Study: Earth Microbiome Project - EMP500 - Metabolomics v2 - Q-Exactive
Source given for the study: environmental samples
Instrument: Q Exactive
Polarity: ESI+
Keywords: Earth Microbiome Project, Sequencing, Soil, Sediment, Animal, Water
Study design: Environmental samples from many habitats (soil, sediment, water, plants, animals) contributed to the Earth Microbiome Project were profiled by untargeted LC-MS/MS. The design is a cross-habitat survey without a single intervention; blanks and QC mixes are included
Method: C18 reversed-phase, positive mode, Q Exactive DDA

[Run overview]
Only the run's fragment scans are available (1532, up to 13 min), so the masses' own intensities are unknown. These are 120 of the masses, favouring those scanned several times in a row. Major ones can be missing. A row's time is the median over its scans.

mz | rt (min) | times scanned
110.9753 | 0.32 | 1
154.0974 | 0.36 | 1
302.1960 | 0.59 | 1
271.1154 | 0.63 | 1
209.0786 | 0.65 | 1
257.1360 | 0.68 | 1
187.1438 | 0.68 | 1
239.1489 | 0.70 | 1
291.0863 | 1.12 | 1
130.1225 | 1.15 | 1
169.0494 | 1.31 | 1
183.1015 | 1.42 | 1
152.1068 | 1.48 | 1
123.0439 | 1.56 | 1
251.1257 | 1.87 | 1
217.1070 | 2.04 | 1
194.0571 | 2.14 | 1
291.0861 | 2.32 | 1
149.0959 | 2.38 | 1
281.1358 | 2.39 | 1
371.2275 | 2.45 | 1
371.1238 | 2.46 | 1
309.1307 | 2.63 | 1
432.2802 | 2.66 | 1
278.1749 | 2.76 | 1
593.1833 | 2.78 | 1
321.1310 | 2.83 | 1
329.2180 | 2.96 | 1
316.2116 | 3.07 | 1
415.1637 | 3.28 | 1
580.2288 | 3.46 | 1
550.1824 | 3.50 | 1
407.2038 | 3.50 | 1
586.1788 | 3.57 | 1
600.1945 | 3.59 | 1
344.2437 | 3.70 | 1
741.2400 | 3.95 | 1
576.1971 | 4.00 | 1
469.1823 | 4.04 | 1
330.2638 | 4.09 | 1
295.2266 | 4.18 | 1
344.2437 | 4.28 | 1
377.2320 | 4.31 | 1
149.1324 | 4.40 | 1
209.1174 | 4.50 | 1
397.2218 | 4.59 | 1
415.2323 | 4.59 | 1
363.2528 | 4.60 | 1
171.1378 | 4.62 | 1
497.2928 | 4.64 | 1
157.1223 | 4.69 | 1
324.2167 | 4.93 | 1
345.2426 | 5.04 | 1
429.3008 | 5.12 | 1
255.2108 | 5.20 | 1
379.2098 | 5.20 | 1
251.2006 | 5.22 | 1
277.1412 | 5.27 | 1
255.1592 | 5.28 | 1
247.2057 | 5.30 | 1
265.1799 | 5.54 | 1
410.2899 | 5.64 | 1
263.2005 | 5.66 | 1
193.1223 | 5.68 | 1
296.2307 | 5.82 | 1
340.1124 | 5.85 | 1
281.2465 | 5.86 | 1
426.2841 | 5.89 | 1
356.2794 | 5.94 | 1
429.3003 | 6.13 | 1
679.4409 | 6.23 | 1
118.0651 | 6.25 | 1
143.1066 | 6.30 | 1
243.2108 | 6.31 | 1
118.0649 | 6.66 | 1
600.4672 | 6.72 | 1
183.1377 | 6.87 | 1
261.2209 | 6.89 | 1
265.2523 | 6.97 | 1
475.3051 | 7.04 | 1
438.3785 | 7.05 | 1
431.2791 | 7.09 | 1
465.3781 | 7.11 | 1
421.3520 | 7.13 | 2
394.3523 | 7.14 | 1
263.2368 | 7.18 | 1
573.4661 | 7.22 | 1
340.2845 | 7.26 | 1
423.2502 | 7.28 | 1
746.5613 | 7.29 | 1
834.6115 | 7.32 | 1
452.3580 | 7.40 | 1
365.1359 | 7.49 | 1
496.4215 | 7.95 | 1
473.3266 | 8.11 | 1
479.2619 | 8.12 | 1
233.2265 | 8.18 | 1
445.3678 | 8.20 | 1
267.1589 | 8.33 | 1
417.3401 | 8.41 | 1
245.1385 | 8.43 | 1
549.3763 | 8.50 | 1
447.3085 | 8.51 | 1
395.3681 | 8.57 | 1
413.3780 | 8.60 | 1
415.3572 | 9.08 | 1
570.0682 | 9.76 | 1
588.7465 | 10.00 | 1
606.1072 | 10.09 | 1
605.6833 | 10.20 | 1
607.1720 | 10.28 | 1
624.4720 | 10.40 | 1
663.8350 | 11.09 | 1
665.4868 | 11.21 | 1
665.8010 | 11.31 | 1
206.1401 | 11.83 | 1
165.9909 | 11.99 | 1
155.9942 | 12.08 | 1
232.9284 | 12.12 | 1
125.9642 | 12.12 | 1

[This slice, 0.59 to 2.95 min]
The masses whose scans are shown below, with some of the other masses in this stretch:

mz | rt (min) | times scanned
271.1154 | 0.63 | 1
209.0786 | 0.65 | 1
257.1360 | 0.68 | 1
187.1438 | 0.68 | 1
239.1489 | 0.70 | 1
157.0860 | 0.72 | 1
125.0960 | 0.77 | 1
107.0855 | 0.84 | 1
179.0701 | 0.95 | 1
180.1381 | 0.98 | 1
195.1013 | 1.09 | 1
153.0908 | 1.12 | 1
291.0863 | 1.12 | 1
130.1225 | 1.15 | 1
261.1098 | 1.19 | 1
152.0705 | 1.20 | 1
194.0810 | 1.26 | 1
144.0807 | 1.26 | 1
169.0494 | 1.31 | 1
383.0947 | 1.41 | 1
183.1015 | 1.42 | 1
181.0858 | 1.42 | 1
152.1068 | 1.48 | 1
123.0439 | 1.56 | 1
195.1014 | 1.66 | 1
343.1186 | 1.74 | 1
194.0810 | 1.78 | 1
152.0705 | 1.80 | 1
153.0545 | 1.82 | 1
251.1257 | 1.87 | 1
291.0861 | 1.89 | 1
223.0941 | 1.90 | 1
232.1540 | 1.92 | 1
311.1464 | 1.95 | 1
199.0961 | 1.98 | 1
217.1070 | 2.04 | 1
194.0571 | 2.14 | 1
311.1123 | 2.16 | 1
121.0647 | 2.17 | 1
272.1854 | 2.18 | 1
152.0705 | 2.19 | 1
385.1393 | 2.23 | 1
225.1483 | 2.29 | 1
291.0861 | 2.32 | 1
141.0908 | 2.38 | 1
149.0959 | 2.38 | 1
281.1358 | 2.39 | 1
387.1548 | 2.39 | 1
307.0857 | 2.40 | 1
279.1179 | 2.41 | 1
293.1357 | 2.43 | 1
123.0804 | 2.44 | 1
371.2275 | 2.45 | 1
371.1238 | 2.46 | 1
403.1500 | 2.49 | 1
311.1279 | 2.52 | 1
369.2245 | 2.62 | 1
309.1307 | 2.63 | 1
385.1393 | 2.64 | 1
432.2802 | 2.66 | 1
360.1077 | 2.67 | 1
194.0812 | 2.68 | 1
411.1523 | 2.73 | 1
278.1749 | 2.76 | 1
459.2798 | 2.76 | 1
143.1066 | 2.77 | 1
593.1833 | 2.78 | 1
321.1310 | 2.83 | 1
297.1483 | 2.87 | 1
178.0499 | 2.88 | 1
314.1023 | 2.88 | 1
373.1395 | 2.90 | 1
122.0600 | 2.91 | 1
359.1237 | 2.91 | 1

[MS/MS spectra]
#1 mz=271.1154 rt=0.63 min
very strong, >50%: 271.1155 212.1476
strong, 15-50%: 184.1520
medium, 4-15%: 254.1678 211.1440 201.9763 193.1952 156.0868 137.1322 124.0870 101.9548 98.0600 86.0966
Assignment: Fragments with one fitting formula: 137.1322 C10H17+, 124.0870 C6H10N3+, 98.0600 C5H8NO+, 86.0966 C5H12N+.

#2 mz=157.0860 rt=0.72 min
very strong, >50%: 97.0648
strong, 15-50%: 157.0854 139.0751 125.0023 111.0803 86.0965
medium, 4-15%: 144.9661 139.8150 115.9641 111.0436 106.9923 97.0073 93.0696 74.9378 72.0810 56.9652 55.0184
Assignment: Mass differences fit H2O to 139.0751, CH2O2 to 111.0803, C2H4O2 to 97.0648. Fragments with one fitting formula: 111.0803 C7H11O+, 111.0436 C6H7O2+, 97.0648 C6H9O+, 93.0696 C7H9+, 55.0184 C3H3O+.

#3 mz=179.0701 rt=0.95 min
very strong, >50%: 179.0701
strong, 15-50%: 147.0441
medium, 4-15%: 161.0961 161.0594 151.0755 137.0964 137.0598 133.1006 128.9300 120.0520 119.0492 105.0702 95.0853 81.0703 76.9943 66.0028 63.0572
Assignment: C10H11O3+; most likely C10H10O3 as [M+H]+. No structure assigned. Estimated probability 0.80.
Assigned peaks:
m/z 81.0703 C6H9+ loss of C4H2O3
m/z 95.0853 C7H11+ loss of C3O3
m/z 105.0702 C8H9+ loss of C2H2O3
m/z 119.0492 C8H7O+ loss of C2H4O2
m/z 137.0598 C8H9O2+ loss of C2H2O
m/z 147.0441 C9H7O2+ loss of CH4O
m/z 151.0755 C9H11O2+ loss of CO
m/z 161.0594 C10H9O2+ loss of H2O
m/z 179.0701 C10H11O3+ (precursor)
Candidates for C10H10O3 [M+H]+, with the chance of each:
Methyl 4-hydroxycinnamate, COC(=O)C=Cc1ccc(O)cc1: 0.17
Coniferyl aldehyde, COc1cc(C=CC=O)ccc1O: 0.07
3-(3-hydroxy-4-methoxyphenyl)prop-2-enal, COc1ccc(C=CC=O)cc1O: 0.04
other: 0.72

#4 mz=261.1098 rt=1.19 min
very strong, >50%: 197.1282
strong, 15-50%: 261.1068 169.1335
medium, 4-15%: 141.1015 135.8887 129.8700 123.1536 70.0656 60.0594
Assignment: Fragments with one fitting formula: 169.1335 C9H17N2O+, 70.0656 C4H8N+.

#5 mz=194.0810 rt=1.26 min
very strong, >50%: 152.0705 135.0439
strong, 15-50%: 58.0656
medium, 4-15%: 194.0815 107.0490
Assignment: The ion is C10H12NO3+. Estimated probability 1.00.
Assigned peaks:
m/z 58.0656 C3H8N+
m/z 107.0490 C7H7O+ loss of C3H5NO2
m/z 135.0439 C8H7O2+ loss of C2H5NO
m/z 152.0705 C8H10NO2+ loss of C2H2O
m/z 194.0815 C10H12NO3+ (precursor)

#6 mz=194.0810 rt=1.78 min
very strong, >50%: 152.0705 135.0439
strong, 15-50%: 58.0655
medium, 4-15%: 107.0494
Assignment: The ion is C10H12NO3+. Estimated probability 0.99.
Assigned peaks:
m/z 58.0655 C3H8N+
m/z 107.0494 C7H7O+ loss of C3H5NO2
m/z 135.0439 C8H7O2+ loss of C2H5NO
m/z 152.0705 C8H10NO2+ loss of C2H2O
Candidates for C10H11NO3 [M+H]+, with the chance of each:
Phenylacetylglycine, O=C(O)CNC(=O)Cc1ccccc1: 0.21
other: 0.79

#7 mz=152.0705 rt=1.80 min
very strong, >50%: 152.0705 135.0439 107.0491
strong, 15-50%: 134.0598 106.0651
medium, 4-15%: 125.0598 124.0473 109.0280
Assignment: The ion is C8H10NO2+. Estimated probability 1.00. Likely class: Phenols.
Assigned peaks:
m/z 106.0651 C7H8N+ loss of CH2O2
m/z 107.0491 C7H7O+ loss of CH3NO
m/z 109.0280 C6H5O2+ loss of C2H5N
m/z 125.0598 C7H9O2+ loss of HCN
m/z 134.0598 C8H8NO+ loss of H2O
m/z 135.0439 C8H7O2+ loss of NH3
m/z 152.0705 C8H10NO2+ (precursor)

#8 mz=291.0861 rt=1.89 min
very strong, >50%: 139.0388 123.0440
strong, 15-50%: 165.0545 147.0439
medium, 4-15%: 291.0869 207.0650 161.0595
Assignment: Neutral formula C15H14O6 ([M+H]+); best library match epicatechin, SMILES Oc1cc(O)c2c(c1)OC(c1ccc(O)c(O)c1)C(O)C2. Could also be 3`,4,4`,5,7-Pentahydroxyflavan (Oc1cc(O)c2c(c1)OC(c1ccc(O)c(O)c1)CC2O). Class: Phenylpropanoids and polyketides / Flavonoids.
Assigned peaks:
m/z 123.0440 C7H7O2+
m/z 139.0388 C7H7O3+
m/z 147.0439 C9H7O2+
m/z 161.0595 C10H9O2+
m/z 165.0545 C9H9O3+
m/z 207.0650 C11H11O4+ loss of C4H4O2
m/z 291.0869 C15H15O6+ (precursor)

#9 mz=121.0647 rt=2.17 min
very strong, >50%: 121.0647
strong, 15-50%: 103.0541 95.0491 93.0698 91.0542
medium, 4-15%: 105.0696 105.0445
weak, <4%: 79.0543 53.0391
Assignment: The ion is C8H9O+. Estimated probability 1.00. Likely class: Benzene and substituted derivatives.
Assigned peaks:
m/z 53.0391 C4H5+ loss of C4H4O
m/z 79.0543 C6H7+ loss of C2H2O
m/z 91.0542 C7H7+ loss of CH2O
m/z 93.0698 C7H9+ loss of CO
m/z 95.0491 C6H7O+ loss of C2H2
m/z 103.0541 C8H7+ loss of H2O
m/z 121.0647 C8H9O+ (precursor)

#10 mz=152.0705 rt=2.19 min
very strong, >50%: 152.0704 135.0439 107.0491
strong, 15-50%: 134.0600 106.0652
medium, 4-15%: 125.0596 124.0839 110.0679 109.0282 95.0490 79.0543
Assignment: The ion is C8H10NO2+. Estimated probability 1.00.
Assigned peaks:
m/z 79.0543 C6H7+ loss of C2H3NO2
m/z 95.0490 C6H7O+ loss of C2H3NO
m/z 106.0652 C7H8N+ loss of CH2O2
m/z 107.0491 C7H7O+ loss of CH3NO
m/z 109.0282 C6H5O2+ loss of C2H5N
m/z 125.0596 C7H9O2+ loss of HCN
m/z 134.0600 C8H8NO+ loss of H2O
m/z 135.0439 C8H7O2+ loss of NH3
m/z 152.0704 C8H10NO2+ (precursor)

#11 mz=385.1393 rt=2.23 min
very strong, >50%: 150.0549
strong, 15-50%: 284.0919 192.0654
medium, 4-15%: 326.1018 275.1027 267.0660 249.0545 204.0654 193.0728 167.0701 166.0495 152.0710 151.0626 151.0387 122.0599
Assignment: Tentatively N-Acetyldopamine dimer-2, CC(=O)NC=Cc1ccc2c(c1)OC(c1ccc(O)c(O)c1)C(NC(C)=O)O2 or a related isomer (C20H20N2O6, [M+H]+). Estimated probability 0.52. Likely class: Benzodioxanes.
Assigned peaks:
m/z 122.0599 C7H8NO+
m/z 150.0549 C8H8NO2+
m/z 151.0387 C8H7O3+
m/z 152.0710 C8H10NO2+
m/z 166.0495 C8H8NO3+
m/z 167.0701 C9H11O3+
m/z 192.0654 C10H10NO3+
m/z 204.0654 C11H10NO3+
m/z 249.0545 C16H9O3+
m/z 267.0660 C16H11O4+
m/z 275.1027 C14H15N2O4+
m/z 284.0919 C16H14NO4+
m/z 326.1018 C18H16NO5+ loss of C2H5NO
Candidates for C20H20N2O6 [M+H]+, with the chance of each:
N-Acetyldopamine dimer-2, CC(=O)NC=Cc1ccc2c(c1)OC(c1ccc(O)c(O)c1)C(NC(C)=O)O2: 0.21
CC(=O)NC=Cc1ccc2c(c1)OC(NC(C)=O)C(c1ccc(O)c(O)c1)O2: 0.21
CC(=O)NC1Oc2ccc(C=C(N)C(C)=O)cc2OC1c1ccc(O)c(O)c1: 0.04
other: 0.54

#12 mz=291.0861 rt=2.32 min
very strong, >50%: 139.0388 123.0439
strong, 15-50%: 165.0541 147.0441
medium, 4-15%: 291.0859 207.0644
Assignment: Level 2: epicatechin | C15H14O6 | [M+H]+ | C1(c2ccc(O)c(O)c2)Oc2cc(O)cc(O)c2CC1O Could also be 3`,4,4`,5,7-Pentahydroxyflavan (Oc1cc(O)c2c(c1)OC(c1ccc(O)c(O)c1)CC2O).
Assigned peaks:
m/z 123.0439 C7H7O2+
m/z 139.0388 C7H7O3+
m/z 147.0441 C9H7O2+
m/z 165.0541 C9H9O3+
m/z 207.0644 C11H11O4+ loss of C4H4O2
m/z 291.0859 C15H15O6+ (precursor)

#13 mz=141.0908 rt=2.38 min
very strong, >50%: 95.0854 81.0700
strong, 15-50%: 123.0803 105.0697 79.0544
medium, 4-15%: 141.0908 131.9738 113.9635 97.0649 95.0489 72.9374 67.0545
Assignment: The ion is C8H13O2+. Estimated probability 1.00.
Assigned peaks:
m/z 67.0545 C5H7+ loss of C3H6O2
m/z 79.0544 C6H7+ loss of C2H6O2
m/z 81.0700 C6H9+ loss of C2H4O2
m/z 95.0489 C6H7O+ loss of C2H6O
m/z 95.0854 C7H11+ loss of CH2O2
m/z 97.0649 C6H9O+ loss of C2H4O
m/z 105.0697 C8H9+ loss of 2 H2O
m/z 123.0803 C8H11O+ loss of H2O
m/z 141.0908 C8H13O2+ (precursor)

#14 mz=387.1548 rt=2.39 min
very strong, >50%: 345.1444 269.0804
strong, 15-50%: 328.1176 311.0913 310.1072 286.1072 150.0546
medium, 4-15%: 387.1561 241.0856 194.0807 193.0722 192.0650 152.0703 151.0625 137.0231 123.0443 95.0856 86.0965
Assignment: C20H23N2O6+; most likely C20H22N2O6 as [M+H]+. No structure assigned. Estimated probability 0.74.
Assigned peaks:
m/z 86.0965 C5H12N+
m/z 95.0856 C7H11+
m/z 123.0443 C7H7O2+
m/z 137.0231 C7H5O3+
m/z 150.0546 C8H8NO2+
m/z 152.0703 C8H10NO2+
m/z 192.0650 C10H10NO3+
m/z 194.0807 C10H12NO3+
m/z 241.0856 C15H13O3+
m/z 269.0804 C16H13O4+
m/z 286.1072 C16H16NO4+
m/z 310.1072 C18H16NO4+ loss of C2H7NO2
m/z 311.0913 C18H15O5+ loss of C2H8N2O
m/z 328.1176 C18H18NO5+ loss of C2H5NO
m/z 345.1444 C18H21N2O5+ loss of C2H2O
m/z 387.1561 C20H23N2O6+ (precursor)
Candidates for C20H22N2O6 [M+H]+, with the chance of each:
N-Acetyldopamine dimer-1, CC(=O)NCCc1ccc2c(c1)OC(c1ccc(O)c(O)c1)C(NC(C)=O)O2: 0.29
N-Acetyldopamine dimer-3, CC(=O)NCCc1ccc2c(c1)OC(NC(C)=O)C(c1ccc(O)c(O)c1)O2: 0.29
other: 0.42

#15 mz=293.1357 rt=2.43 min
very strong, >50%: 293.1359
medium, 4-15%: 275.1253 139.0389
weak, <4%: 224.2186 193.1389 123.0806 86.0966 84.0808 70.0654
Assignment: Formula C12H16N6O3 ([M+H]+), rings plus double bonds: 8. No structure assigned.
Assigned peaks:
m/z 70.0654 C4H8N+
m/z 84.0808 C5H10N+
m/z 86.0966 C5H12N+
m/z 123.0806 C8H11O+
m/z 139.0389 C7H7O3+
m/z 275.1253 C12H15N6O2+ loss of H2O
m/z 293.1359 C12H17N6O3+ (precursor)

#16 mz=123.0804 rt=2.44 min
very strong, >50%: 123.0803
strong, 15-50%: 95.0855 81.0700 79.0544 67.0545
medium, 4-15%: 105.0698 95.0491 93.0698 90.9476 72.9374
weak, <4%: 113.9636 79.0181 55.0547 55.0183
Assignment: The ion is C8H11O+. Estimated probability 1.00.
Assigned peaks:
m/z 55.0183 C3H3O+ loss of C5H8
m/z 55.0547 C4H7+ loss of C4H4O
m/z 67.0545 C5H7+ loss of C3H4O
m/z 79.0181 C5H3O+ loss of C3H8
m/z 79.0544 C6H7+ loss of C2H4O
m/z 81.0700 C6H9+ loss of C2H2O
m/z 93.0698 C7H9+ loss of CH2O
m/z 95.0491 C6H7O+ loss of C2H4
m/z 95.0855 C7H11+ loss of CO
m/z 105.0698 C8H9+ loss of H2O
m/z 123.0803 C8H11O+ (precursor)

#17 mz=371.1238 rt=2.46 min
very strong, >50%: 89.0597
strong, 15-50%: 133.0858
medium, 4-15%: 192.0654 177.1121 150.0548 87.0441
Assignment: Tentative composition C19H19N2O6+. Estimated probability 0.69.
Assigned peaks:
m/z 87.0441 C4H7O2+
m/z 89.0597 C4H9O2+
m/z 150.0548 C8H8NO2+
m/z 192.0654 C10H10NO3+

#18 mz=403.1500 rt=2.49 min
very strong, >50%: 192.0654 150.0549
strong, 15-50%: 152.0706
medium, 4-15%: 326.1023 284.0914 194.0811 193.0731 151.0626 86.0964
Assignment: Formula candidates: C20H23N2O7+, score 0.71. Top candidate: [M+H]+ of C20H22N2O7. Under C20H23N2O7+: assigned ions: 326.1023 C18H16NO5+, 284.0914 C16H14NO4+, 194.0811 C10H12NO3+, 192.0654 C10H10NO3+, 152.0706 C8H10NO2+, 150.0549 C8H8NO2+, 86.0964 C5H12N+.

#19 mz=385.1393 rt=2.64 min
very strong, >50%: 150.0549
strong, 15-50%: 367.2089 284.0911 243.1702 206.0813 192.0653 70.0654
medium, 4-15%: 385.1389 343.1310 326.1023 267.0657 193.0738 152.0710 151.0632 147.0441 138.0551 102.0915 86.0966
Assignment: Tentatively N-Acetyldopamine dimer-2, CC(=O)NC=Cc1ccc2c(c1)OC(c1ccc(O)c(O)c1)C(NC(C)=O)O2 or a related isomer (C20H20N2O6, [M+H]+). Estimated probability 0.52.
Assigned peaks:
m/z 70.0654 C4H8N+
m/z 86.0966 C5H12N+
m/z 102.0915 C5H12NO+
m/z 138.0551 C7H8NO2+
m/z 147.0441 C9H7O2+
m/z 150.0549 C8H8NO2+
m/z 152.0710 C8H10NO2+
m/z 192.0653 C10H10NO3+
m/z 206.0813 C11H12NO3+
m/z 267.0657 C16H11O4+
m/z 284.0911 C16H14NO4+
m/z 326.1023 C18H16NO5+ loss of C2H5NO
m/z 385.1389 C20H21N2O6+ (precursor)
Candidates for C20H20N2O6 [M+H]+, with the chance of each:
N-Acetyldopamine dimer-2, CC(=O)NC=Cc1ccc2c(c1)OC(c1ccc(O)c(O)c1)C(NC(C)=O)O2: 0.20
CC(=O)NC=Cc1ccc2c(c1)OC(NC(C)=O)C(c1ccc(O)c(O)c1)O2: 0.20
CC(=O)NC1Oc2ccc(C=C(N)C(C)=O)cc2OC1c1ccc(O)c(O)c1: 0.04
other: 0.56

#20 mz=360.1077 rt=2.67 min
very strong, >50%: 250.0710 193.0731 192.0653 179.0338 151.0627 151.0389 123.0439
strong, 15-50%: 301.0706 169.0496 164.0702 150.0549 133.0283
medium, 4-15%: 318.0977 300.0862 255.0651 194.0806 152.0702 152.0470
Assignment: The ion is C18H18NO7+. Estimated probability 0.97.
Assigned peaks:
m/z 123.0439 C7H7O2+
m/z 133.0283 C8H5O2+
m/z 150.0549 C8H8NO2+
m/z 151.0389 C8H7O3+
m/z 151.0627 C8H9NO2+•
m/z 152.0702 C8H10NO2+
m/z 164.0702 C9H10NO2+
m/z 169.0496 C8H9O4+
m/z 179.0338 C9H7O4+
m/z 192.0653 C10H10NO3+
m/z 193.0731 C10H11NO3+•
m/z 194.0806 C10H12NO3+
m/z 250.0710 C12H12NO5+
m/z 255.0651 C15H11O4+
m/z 300.0862 C16H14NO5+ loss of C2H4O2
m/z 301.0706 C16H13O6+ loss of C2H5NO
m/z 318.0977 C16H16NO6+ loss of C2H2O

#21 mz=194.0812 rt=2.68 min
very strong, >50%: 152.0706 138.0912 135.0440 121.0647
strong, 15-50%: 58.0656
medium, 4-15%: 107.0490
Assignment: C10H12NO3+; most likely C10H11NO3 as [M+H]+. No structure assigned. Estimated probability 0.79.
Assigned peaks:
m/z 58.0656 C3H8N+
m/z 107.0490 C7H7O+ loss of C3H5NO2
m/z 121.0647 C8H9O+ loss of C2H3NO2
m/z 135.0440 C8H7O2+ loss of C2H5NO
m/z 138.0912 C8H12NO+ loss of C2O2
m/z 152.0706 C8H10NO2+ loss of C2H2O
Candidates for C10H11NO3 [M+H]+, with the chance of each:
N-[(E)-2-(2,5-dihydroxyphenyl)ethenyl]acetamide, CC(=O)NC=Cc1cc(O)ccc1O: 0.18
1,2-dehydro-N-acetyldopamine, CC(=O)NC=Cc1ccc(O)c(O)c1: 0.10
O=CC(=O)NCCc1ccc(O)cc1 (in silico): 0.07
other: 0.65

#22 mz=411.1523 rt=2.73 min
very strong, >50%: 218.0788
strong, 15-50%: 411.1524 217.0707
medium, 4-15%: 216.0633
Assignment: Formula candidates: C20H24N2NaO6+, score 0.33; C17H28KN2O7+, score 0.13.

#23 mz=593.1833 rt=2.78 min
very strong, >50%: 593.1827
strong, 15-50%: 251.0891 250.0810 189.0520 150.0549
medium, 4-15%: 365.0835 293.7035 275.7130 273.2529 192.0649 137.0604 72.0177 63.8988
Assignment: C26H34NaO14+; most likely C26H34O14 as [M+Na]+. No structure assigned. Estimated probability 0.95.
Assigned peaks:
m/z 137.0604 C8H9O2+
m/z 189.0520 C9H10NaO3+
m/z 250.0810 C11H15NaO5+•
m/z 251.0891 C11H16NaO5+
m/z 365.0835 C15H18NaO9+
m/z 593.1827 C26H34NaO14+ (precursor)
Candidates for C26H34O14 [M+Na]+, with the chance of each:
COc1cc(C(=O)OCC2OC(Oc3c(OC)cc(CC(O)CO)cc3OC)C(O)C(O)C2O)cc(OC)c1O (in silico): 0.19
other: 0.81

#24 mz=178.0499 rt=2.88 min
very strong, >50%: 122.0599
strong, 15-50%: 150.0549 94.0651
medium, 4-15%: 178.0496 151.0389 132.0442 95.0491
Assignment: The ion is C9H8NO3+. Estimated probability 1.00.
Assigned peaks:
m/z 94.0651 C6H8N+ loss of C3O3
m/z 95.0491 C6H7O+ loss of C3HNO2
m/z 122.0599 C7H8NO+ loss of C2O2
m/z 132.0442 C8H6NO+ loss of CH2O2
m/z 150.0549 C8H8NO2+ loss of CO
m/z 151.0389 C8H7O3+ loss of HCN
m/z 178.0496 C9H8NO3+ (precursor)

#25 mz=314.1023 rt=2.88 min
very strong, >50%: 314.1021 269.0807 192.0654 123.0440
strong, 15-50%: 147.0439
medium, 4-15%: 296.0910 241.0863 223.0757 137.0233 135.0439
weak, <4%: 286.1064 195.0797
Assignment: The ion is C17H16NO5+. Estimated probability 0.97.
Assigned peaks:
m/z 123.0440 C7H7O2+
m/z 135.0439 C8H7O2+
m/z 137.0233 C7H5O3+
m/z 147.0439 C9H7O2+
m/z 192.0654 C10H10NO3+
m/z 195.0797 C14H11O+
m/z 223.0757 C15H11O2+ loss of C2H5NO3
m/z 241.0863 C15H13O3+ loss of C2H3NO2
m/z 269.0807 C16H13O4+ loss of CH3NO
m/z 286.1064 C16H16NO4+ loss of CO
m/z 296.0910 C17H14NO4+ loss of H2O
m/z 314.1021 C17H16NO5+ (precursor)

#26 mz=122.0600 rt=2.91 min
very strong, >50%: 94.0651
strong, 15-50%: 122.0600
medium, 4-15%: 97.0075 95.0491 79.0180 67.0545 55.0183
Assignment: The ion is C7H8NO+. Estimated probability 1.00.
Assigned peaks:
m/z 55.0183 C3H3O+ loss of C4H5N
m/z 67.0545 C5H7+ loss of C2HNO
m/z 79.0180 C5H3O+ loss of C2H5N
m/z 94.0651 C6H8N+ loss of CO
m/z 95.0491 C6H7O+ loss of HCN
m/z 122.0600 C7H8NO+ (precursor)

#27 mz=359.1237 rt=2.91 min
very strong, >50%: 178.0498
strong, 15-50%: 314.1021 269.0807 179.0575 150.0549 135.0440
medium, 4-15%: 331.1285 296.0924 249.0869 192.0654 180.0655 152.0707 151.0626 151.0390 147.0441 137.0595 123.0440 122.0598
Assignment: C18H19N2O6+; most likely C18H18N2O6 as [M+H]+. No structure assigned. Estimated probability 0.79.
Assigned peaks:
m/z 122.0598 C7H8NO+
m/z 123.0440 C7H7O2+
m/z 135.0440 C8H7O2+
m/z 137.0595 C8H9O2+
m/z 147.0441 C9H7O2+
m/z 150.0549 C8H8NO2+
m/z 151.0390 C8H7O3+
m/z 151.0626 C8H9NO2+•
m/z 152.0707 C8H10NO2+
m/z 178.0498 C9H8NO3+
m/z 179.0575 C9H9NO3+•
m/z 180.0655 C9H10NO3+
m/z 192.0654 C10H10NO3+
m/z 249.0869 C12H13N2O4+
m/z 269.0807 C16H13O4+ loss of C2H6N2O2
m/z 296.0924 C17H14NO4+ loss of CH5NO2
m/z 314.1021 C17H16NO5+ loss of CH3NO
m/z 331.1285 C17H19N2O5+ loss of CO

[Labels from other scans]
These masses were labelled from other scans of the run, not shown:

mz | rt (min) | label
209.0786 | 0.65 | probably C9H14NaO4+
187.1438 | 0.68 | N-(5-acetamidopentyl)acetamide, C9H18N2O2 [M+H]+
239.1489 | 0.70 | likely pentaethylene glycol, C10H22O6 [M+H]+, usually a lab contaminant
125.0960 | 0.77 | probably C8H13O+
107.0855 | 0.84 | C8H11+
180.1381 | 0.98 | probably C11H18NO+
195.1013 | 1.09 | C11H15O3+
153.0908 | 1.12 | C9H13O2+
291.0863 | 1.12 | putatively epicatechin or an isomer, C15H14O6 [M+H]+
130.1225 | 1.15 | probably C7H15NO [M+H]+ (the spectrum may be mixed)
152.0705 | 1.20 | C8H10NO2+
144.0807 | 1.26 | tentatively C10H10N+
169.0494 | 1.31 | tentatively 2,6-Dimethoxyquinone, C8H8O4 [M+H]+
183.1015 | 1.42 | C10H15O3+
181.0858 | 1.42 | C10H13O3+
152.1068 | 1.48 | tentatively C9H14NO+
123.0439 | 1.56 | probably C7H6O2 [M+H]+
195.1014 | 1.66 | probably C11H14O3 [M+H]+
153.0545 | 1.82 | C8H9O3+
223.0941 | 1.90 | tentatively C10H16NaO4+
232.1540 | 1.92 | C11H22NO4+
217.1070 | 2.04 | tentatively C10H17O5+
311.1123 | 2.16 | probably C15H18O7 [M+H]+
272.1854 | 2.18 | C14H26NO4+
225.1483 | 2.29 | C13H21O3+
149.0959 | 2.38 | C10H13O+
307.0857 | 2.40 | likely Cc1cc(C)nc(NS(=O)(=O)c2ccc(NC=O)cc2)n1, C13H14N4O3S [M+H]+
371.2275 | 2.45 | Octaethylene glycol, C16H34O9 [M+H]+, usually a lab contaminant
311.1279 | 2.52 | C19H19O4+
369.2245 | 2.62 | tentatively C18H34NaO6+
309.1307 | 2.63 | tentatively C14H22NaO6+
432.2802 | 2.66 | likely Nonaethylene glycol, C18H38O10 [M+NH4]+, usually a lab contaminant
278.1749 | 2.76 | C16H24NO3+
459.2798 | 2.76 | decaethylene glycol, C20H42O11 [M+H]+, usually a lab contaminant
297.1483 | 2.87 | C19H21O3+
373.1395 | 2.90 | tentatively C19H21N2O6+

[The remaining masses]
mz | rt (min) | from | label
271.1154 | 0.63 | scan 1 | unknown
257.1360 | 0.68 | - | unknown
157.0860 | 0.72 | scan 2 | unknown
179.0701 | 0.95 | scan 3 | probably C10H10O3 [M+H]+
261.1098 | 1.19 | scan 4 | unknown
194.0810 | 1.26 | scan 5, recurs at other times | C10H12NO3+ (perhaps background, or a peak's tail)
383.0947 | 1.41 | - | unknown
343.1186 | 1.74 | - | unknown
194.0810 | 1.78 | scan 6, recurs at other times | C10H12NO3+ (perhaps background, or a peak's tail)
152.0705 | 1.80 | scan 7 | C8H10NO2+
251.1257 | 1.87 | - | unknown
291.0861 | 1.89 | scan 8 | putatively epicatechin or an isomer, C15H14O6 [M+H]+
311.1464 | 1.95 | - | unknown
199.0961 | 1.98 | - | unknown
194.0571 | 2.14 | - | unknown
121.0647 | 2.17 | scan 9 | C8H9O+
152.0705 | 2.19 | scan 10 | C8H10NO2+
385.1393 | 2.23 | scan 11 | tentatively N-Acetyldopamine dimer-2 or an isomer, C20H20N2O6 [M+H]+
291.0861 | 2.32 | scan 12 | putatively epicatechin or an isomer, C15H14O6 [M+H]+
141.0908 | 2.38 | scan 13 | C8H13O2+
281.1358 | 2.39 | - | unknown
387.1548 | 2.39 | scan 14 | probably C20H22N2O6 [M+H]+
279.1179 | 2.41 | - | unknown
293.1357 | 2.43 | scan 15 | probably C12H16N6O3 [M+H]+
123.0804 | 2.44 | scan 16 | C8H11O+
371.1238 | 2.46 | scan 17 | tentatively C19H19N2O6+
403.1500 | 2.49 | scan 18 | unknown
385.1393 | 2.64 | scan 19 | tentatively N-Acetyldopamine dimer-2 or an isomer, C20H20N2O6 [M+H]+
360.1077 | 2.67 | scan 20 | C18H18NO7+
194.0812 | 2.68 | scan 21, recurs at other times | probably C10H11NO3 [M+H]+ (perhaps background, or a peak's tail)
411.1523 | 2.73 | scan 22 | unknown
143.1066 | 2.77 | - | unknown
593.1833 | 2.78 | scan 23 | probably C26H34O14 [M+Na]+
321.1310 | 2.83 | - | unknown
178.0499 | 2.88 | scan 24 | C9H8NO3+
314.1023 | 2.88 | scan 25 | C17H16NO5+
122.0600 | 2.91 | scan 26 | C7H8NO+
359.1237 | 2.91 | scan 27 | probably C18H18N2O6 [M+H]+